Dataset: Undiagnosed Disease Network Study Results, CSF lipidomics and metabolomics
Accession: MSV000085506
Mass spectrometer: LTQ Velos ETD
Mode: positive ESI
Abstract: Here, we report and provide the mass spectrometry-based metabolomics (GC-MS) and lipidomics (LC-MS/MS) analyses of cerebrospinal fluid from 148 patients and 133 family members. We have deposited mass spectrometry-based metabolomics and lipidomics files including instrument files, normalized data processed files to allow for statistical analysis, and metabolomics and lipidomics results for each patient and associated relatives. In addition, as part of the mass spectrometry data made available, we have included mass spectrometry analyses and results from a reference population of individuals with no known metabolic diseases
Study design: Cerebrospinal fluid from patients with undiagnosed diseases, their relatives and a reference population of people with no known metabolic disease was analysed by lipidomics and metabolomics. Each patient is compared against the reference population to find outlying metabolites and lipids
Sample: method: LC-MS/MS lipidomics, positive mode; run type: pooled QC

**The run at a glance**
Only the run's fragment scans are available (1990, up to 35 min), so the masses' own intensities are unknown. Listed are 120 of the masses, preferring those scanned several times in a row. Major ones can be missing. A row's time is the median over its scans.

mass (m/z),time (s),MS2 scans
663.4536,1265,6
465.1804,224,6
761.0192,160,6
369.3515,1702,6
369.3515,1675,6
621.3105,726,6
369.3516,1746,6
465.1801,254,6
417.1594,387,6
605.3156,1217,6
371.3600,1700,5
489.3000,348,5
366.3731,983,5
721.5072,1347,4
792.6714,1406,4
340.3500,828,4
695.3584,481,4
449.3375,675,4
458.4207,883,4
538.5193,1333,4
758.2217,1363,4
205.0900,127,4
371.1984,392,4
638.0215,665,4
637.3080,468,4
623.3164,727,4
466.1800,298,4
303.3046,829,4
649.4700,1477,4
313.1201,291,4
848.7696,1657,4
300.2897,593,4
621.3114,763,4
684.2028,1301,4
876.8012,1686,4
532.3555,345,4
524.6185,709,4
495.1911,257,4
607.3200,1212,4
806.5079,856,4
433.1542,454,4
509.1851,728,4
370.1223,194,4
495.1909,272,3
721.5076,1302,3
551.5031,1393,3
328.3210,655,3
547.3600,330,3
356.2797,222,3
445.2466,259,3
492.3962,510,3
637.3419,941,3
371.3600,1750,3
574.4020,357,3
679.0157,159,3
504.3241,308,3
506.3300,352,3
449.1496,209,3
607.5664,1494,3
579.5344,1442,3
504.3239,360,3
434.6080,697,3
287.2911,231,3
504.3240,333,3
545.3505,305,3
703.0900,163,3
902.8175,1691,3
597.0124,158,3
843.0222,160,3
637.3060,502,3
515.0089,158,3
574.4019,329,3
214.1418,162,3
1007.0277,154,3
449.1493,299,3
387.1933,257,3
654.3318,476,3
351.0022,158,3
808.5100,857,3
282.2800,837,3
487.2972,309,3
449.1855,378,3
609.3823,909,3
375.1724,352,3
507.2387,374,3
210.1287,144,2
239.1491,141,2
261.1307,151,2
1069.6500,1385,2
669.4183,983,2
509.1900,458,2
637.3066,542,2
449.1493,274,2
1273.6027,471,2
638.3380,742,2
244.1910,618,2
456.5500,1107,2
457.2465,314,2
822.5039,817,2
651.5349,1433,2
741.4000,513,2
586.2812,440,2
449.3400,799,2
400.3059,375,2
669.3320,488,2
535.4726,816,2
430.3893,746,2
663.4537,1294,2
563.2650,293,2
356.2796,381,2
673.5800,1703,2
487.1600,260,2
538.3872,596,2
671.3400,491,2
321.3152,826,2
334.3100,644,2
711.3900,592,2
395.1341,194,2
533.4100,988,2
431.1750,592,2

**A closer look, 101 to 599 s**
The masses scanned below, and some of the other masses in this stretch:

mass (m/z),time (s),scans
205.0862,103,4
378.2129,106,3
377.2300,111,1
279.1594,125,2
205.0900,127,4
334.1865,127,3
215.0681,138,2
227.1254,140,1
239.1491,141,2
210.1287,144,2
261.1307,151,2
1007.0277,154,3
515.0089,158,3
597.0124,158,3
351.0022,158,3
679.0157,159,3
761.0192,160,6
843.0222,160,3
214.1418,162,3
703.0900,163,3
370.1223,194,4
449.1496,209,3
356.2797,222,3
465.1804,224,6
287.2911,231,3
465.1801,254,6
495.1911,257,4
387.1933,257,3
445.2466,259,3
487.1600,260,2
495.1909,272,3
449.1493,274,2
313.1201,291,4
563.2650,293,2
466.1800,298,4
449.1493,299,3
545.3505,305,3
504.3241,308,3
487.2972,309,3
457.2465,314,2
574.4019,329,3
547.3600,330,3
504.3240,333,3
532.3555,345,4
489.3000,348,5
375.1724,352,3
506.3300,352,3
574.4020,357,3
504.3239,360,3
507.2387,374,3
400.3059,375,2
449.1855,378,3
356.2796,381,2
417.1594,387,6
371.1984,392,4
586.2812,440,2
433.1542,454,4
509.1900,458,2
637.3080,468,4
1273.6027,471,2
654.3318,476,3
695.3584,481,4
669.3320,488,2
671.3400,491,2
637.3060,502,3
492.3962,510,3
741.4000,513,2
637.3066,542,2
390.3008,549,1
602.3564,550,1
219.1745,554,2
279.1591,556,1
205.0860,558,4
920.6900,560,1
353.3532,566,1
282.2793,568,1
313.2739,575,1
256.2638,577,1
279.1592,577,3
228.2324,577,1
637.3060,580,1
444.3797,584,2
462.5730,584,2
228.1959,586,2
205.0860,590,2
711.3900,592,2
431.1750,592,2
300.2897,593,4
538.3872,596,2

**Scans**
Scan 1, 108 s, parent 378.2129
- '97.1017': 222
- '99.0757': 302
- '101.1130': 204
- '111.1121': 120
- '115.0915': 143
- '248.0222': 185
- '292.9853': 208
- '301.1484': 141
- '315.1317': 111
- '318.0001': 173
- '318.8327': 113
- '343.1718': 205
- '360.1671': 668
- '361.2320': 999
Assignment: Best ion formula, uncertain: C18H28N5O4+. This scan alone may not settle the call. Much of the strong signal is not assigned to this ion.

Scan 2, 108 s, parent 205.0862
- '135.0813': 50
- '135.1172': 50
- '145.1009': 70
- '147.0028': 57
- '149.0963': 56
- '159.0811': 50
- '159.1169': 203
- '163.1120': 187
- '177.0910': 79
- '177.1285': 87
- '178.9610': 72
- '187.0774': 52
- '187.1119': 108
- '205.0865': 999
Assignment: Best ion formula, uncertain: C12H13O3+. This scan alone may not settle the call.

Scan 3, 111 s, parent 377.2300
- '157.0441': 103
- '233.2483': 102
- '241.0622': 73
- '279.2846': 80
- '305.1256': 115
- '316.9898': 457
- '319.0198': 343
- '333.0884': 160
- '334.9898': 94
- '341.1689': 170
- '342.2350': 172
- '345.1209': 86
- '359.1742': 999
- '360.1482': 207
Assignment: Best ion formula, uncertain: C20H34NaO5+. This scan alone may not settle the call. Much of the strong signal is not assigned to this ion.

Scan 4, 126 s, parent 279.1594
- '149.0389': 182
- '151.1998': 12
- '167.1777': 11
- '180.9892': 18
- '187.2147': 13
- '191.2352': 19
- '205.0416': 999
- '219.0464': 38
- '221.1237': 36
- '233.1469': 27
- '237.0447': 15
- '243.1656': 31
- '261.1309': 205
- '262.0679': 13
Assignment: Composition C16H23O4+; not identified further. This scan alone may not settle the call. Much of the strong signal is not assigned to this ion.

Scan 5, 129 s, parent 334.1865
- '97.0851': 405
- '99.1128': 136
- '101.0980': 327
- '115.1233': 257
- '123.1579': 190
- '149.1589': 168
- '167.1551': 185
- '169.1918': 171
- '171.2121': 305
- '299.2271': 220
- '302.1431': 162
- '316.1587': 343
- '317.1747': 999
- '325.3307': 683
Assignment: Composition C15H28NO7+; not identified further. This scan alone may not settle the call. Much of the strong signal is not assigned to this ion.

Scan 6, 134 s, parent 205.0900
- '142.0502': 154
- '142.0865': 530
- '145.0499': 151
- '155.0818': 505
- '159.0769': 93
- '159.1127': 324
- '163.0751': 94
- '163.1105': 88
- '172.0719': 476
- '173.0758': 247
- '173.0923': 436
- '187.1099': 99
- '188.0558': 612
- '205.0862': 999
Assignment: By mass alone: 142.0865 C7H12NO2+.

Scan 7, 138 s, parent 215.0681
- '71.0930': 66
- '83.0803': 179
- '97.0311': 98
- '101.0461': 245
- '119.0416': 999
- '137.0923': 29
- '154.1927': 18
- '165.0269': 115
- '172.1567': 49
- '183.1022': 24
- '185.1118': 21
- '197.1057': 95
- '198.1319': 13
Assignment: Best ion formula, uncertain: C11H12NaO3+. This scan alone may not settle the call. Much of the strong signal is not assigned to this ion.

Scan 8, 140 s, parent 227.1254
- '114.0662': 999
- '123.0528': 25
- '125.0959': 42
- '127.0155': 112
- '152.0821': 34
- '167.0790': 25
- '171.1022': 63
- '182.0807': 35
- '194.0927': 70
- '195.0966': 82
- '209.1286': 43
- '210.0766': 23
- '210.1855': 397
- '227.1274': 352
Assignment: Possibly a dimer of the ion at 114.0662. By mass alone: 171.1022 C9H15O3+, 114.0662 C4H8N3O+.

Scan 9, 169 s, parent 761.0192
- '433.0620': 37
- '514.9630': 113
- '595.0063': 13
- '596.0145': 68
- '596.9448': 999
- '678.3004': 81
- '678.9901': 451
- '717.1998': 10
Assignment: Likely salt cluster ion: C18H27O18Na10+. This scan alone may not settle the call. Estimated probability 0.84.

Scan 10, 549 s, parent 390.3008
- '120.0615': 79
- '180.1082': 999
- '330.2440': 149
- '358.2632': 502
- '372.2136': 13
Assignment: Best ion formula, uncertain: C24H40NO3+. Much of the strong signal is not assigned to this ion.

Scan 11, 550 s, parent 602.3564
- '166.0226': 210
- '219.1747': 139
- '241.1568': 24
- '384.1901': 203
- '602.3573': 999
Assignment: Assigned product ions: 384.1901 C19H27N3NaO4+, 241.1568 C15H22NaO+, 219.1747 C15H23O+, 166.0226 C4H5N3NaO3+. [M+Na]+ of C34H49N3O5, probably Cn1c(=O)n(Cc2cc(C(C)(C)C)c(O)c(C(C)(C)C)c2)c(=O)n(Cc2cc(C(C)(C)C)c(O)c(C(C)(C)C)c2)c1=O. Estimated probability 0.77.
Chance of each structure for C34H49N3O5 [M+Na]+: Cn1c(=O)n(Cc2cc(C(C)(C)C)c(O)c(C(C)(C)C)c2)c(=O)n(Cc2cc(C(C)(C)C)c(O)c(C(C)(C)C)c2)c1=O: 77%; other: 23%

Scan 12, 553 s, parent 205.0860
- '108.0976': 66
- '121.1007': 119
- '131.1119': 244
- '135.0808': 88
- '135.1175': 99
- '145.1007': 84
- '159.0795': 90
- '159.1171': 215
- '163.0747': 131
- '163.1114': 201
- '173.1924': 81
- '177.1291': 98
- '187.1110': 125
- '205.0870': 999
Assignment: Best ion formula, uncertain: C12H13O3+. This scan alone may not settle the call.

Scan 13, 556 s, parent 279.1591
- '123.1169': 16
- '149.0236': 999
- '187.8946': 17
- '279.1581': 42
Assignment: C16H23O4+; most likely C16H22O4 as [M+H]+. No structure assigned. Estimated probability 0.80.

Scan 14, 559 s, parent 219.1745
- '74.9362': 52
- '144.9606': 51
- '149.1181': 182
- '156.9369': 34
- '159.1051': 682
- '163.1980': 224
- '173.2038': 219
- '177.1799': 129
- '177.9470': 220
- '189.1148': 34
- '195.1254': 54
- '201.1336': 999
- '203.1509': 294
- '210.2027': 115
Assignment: Best ion formula, uncertain: C15H23O+. This scan alone may not settle the call. Much of the strong signal is not assigned to this ion.

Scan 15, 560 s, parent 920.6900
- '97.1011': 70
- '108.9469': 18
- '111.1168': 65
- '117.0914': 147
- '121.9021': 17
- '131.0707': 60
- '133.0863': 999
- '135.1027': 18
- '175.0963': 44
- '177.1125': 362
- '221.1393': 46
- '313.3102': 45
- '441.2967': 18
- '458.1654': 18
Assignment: Fragments: 177.1125 C8H17O4+, 133.0863 C6H13O3+, 117.0914 C6H13O2+, 97.1011 C7H13+. C46H98NO16+; most likely C46H94O16 as [M+NH4]+. No structure assigned. Estimated probability 0.81.
Chance of each structure for C46H94O16 [M+NH4]+: CCCCCCCCCCCCCCCCOCCOCCOCCOCCOCCOCCOCCOCCOCCOCCOCCOCCOCCOCCOCCO: 45%; other: 55%

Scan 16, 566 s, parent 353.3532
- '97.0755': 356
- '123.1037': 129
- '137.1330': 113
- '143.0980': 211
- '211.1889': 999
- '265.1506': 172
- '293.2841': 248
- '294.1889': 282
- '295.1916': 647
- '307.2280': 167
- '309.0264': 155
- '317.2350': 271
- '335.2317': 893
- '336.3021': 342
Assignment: By mass alone: 137.1330 C10H17+, 97.0755 C5H9N2+.

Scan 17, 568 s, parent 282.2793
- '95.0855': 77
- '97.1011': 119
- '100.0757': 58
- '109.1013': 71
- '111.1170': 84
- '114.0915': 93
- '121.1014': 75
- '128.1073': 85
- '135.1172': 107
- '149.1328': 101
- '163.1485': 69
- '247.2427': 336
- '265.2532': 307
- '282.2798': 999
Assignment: Peaks explained: 265.2532 C18H33O+, 247.2427 C18H31+, 149.1328 C11H17+, 135.1172 C10H15+, 114.0915 C6H12NO+, 97.1011 C7H13+. A weak lead: FA 18:1 amide, C18H35NO, [M+H]+. Estimated probability 0.53.

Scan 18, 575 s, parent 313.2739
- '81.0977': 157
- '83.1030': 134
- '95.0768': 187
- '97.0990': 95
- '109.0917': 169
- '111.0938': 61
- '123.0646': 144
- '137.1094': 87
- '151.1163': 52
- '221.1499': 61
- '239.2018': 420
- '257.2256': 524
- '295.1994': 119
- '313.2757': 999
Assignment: Best ion formula, uncertain: C19H37O3+.

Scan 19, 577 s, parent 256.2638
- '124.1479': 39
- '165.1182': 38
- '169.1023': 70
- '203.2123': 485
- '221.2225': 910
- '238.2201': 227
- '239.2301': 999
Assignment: Best ion formula, uncertain: C16H34NO+. This scan alone may not settle the call.

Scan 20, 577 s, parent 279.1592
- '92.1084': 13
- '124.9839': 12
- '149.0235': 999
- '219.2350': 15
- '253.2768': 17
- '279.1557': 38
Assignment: C16H23O4+; most likely C16H22O4 as [M+H]+. No structure assigned. Estimated probability 0.78.
Chance of each structure for C16H22O4 [M+H]+: Dibutyl phthalate, CCCCOC(=O)c1ccccc1C(=O)OCCCC: 30%; Octyl hydrogen phthalate, CCCCCCCCOC(=O)c1ccccc1C(=O)O: 6%; Diisobutyl phthalate, CC(C)COC(=O)c1ccccc1C(=O)OCC(C)C: 6%; other: 58%

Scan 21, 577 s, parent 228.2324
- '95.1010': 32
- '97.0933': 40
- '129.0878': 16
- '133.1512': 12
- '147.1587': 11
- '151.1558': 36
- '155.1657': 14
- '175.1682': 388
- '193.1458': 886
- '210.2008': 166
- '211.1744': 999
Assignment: Composition C14H30NO+; not identified further. This scan alone may not settle the call. Much of the strong signal is not assigned to this ion.

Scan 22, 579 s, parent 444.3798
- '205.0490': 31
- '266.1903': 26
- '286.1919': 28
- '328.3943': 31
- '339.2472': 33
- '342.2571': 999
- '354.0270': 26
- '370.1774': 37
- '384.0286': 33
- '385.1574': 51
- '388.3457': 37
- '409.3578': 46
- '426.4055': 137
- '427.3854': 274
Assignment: Best ion formula, uncertain: C24H50N3O4+. This scan alone may not settle the call. Much of the strong signal is not assigned to this ion.

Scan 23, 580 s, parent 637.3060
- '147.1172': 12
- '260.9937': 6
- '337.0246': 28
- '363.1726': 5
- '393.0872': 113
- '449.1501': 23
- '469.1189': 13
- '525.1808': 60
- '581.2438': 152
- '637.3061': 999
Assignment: Precursor loses C4H8 to 581.2438. By mass alone: 147.1172 C11H15+.

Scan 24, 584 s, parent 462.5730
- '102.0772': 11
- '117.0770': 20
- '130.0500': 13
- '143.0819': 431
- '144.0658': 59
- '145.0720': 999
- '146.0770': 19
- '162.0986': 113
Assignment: By mass alone: 144.0658 C6H10NO3+, 143.0819 C6H11N2O2+.

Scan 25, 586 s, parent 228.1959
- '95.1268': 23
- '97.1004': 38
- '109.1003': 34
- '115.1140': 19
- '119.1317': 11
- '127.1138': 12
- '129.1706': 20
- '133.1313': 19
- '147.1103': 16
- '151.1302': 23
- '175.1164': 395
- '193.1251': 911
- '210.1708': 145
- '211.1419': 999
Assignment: Best ion formula, uncertain: C13H26NO2+. This scan alone may not settle the call. Much of the strong signal is not assigned to this ion.

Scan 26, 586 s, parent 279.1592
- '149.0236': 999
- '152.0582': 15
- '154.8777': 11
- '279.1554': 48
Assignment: C16H23O4+; most likely C16H22O4 as [M+H]+. No structure assigned. Estimated probability 0.79.

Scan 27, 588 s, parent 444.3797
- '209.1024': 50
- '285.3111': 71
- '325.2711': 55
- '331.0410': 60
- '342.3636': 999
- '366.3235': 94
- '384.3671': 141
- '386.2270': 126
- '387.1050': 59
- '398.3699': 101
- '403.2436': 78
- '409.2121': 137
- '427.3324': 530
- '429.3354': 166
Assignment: Best ion formula, uncertain: C24H50N3O4+. This scan alone may not settle the call.

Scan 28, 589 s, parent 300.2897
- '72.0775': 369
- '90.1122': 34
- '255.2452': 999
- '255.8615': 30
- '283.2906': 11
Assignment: Composition C18H38NO2+; not identified further. Much of the strong signal is not assigned to this ion.

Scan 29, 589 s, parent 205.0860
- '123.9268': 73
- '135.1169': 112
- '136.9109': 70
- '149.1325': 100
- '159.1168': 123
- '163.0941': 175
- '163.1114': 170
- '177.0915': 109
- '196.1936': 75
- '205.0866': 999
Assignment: Best ion formula, uncertain: C12H13O3+. This scan alone may not settle the call.

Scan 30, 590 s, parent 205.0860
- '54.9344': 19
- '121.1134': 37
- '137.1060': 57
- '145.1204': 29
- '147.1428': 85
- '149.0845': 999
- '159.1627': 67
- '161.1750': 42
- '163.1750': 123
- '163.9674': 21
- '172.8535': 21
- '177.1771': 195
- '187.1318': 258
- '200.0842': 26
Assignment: Best ion formula, uncertain: C12H13O3+. This scan alone may not settle the call. Much of the strong signal is not assigned to this ion.

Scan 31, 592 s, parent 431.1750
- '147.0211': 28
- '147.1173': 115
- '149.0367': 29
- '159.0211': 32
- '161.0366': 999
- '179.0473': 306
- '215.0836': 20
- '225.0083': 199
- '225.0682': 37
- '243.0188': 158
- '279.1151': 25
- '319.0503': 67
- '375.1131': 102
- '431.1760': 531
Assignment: Best ion formula, uncertain: C20H33O6P2+. Estimated probability 0.52.
Chance of each structure for C20H32O6P2 [M+H]+: COP1OCC2(CO1)COP(Oc1ccc(C(C)(C)C)cc1C(C)(C)C)OC2 (in silico): 18%; other: 82%

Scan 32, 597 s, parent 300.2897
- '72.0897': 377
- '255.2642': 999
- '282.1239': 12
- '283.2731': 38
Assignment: Composition C18H38NO2+; not identified further. Much of the strong signal is not assigned to this ion.

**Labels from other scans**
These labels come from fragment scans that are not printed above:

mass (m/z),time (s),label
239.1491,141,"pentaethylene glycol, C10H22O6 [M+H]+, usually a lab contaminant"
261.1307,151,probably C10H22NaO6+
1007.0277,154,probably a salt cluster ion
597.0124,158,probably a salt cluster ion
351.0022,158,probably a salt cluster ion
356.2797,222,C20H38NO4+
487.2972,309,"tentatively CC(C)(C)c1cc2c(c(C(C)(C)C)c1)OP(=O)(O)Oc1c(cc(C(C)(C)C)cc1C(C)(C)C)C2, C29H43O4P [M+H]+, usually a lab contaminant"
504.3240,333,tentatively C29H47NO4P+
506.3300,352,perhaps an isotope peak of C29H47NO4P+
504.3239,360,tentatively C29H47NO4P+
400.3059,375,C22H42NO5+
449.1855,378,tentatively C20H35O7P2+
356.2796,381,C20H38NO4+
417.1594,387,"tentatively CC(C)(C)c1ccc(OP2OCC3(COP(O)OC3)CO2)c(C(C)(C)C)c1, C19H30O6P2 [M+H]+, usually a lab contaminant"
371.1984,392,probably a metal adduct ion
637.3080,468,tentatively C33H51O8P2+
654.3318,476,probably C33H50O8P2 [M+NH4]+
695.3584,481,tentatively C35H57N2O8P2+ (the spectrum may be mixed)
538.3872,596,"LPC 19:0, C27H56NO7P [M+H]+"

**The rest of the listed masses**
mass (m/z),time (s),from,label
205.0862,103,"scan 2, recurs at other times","tentatively C12H13O3+ (perhaps background, or a peak's tail)"
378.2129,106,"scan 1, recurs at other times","tentatively C18H28N5O4+ (the spectrum may be mixed) (perhaps background, or a peak's tail)"
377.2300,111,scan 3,tentatively C20H34NaO5+ (the spectrum may be mixed)
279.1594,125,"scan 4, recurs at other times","probably C16H23O4+ (the spectrum may be mixed) (perhaps background, or a peak's tail)"
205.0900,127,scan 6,unknown
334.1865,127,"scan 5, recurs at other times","probably C15H28NO7+ (the spectrum may be mixed) (perhaps background, or a peak's tail)"
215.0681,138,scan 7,tentatively C11H12NaO3+ (the spectrum may be mixed)
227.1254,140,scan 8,unknown
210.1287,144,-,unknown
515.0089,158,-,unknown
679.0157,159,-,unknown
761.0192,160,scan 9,probably a salt cluster ion
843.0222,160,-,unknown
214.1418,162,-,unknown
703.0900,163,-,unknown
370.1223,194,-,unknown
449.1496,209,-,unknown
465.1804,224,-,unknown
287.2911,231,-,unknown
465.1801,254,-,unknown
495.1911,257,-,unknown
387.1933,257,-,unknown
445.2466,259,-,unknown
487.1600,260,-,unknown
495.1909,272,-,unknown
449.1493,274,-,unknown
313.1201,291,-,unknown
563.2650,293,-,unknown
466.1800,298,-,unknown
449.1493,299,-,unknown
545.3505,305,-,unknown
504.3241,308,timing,"probably [M+NH4]+ of the molecule that gives 487.2972 (C29H43O4P), usually a lab contaminant"
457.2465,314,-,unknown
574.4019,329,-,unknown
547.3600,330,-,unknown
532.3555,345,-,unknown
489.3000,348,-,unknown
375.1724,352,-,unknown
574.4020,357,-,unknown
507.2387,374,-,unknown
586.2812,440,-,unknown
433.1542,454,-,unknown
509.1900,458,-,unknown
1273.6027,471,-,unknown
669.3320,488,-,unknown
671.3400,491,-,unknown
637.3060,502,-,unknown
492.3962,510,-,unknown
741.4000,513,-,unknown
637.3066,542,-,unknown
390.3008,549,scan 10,tentatively C24H40NO3+ (the spectrum may be mixed)
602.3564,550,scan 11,"likely Cn1c(=O)n(Cc2cc(C(C)(C)C)c(O)c(C(C)(C)C)c2)c(=O)n(Cc2cc(C(C)(C)C)c(O)c(C(C)(C)C)c2)c1=O, C34H49N3O5 [M+Na]+, usually a lab contaminant"
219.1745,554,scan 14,tentatively C15H23O+ (the spectrum may be mixed)
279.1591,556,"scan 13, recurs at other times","probably C16H22O4 [M+H]+ (perhaps background, or a peak's tail)"
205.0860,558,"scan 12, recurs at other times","tentatively C12H13O3+ (perhaps background, or a peak's tail)"
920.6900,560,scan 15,probably C46H94O16 [M+NH4]+
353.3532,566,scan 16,unknown
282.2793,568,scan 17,"tentatively FA 18:1 amide, C18H35NO [M+H]+, usually a lab contaminant"
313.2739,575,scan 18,tentatively C19H37O3+
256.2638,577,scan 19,tentatively C16H34NO+
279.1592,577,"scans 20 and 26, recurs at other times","probably C16H22O4 [M+H]+ (perhaps background, or a peak's tail)"
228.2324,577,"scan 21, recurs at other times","probably C14H30NO+ (the spectrum may be mixed) (perhaps background, or a peak's tail)"
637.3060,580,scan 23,unknown
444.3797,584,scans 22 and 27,tentatively C24H50N3O4+ (the spectrum may be mixed)
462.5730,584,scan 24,unknown
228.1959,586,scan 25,tentatively C13H26NO2+ (the spectrum may be mixed)
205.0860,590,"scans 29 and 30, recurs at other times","tentatively C12H13O3+ (perhaps background, or a peak's tail)"
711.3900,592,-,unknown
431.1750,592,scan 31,tentatively C20H33O6P2+
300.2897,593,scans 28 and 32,probably C18H38NO2+ (the spectrum may be mixed)

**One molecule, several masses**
- At 309 s, 2 masses probably come from one molecule, tentatively CC(C)(C)c1cc2c(c(C(C)(C)C)c1)OP(=O)(O)Oc1c(cc(C(C)(C)C)cc1C(C)(C)C)C2 (C29H43O4P), usually a lab contaminant: 487.2972 [M+H]+ and 504.3241 [M+NH4]+.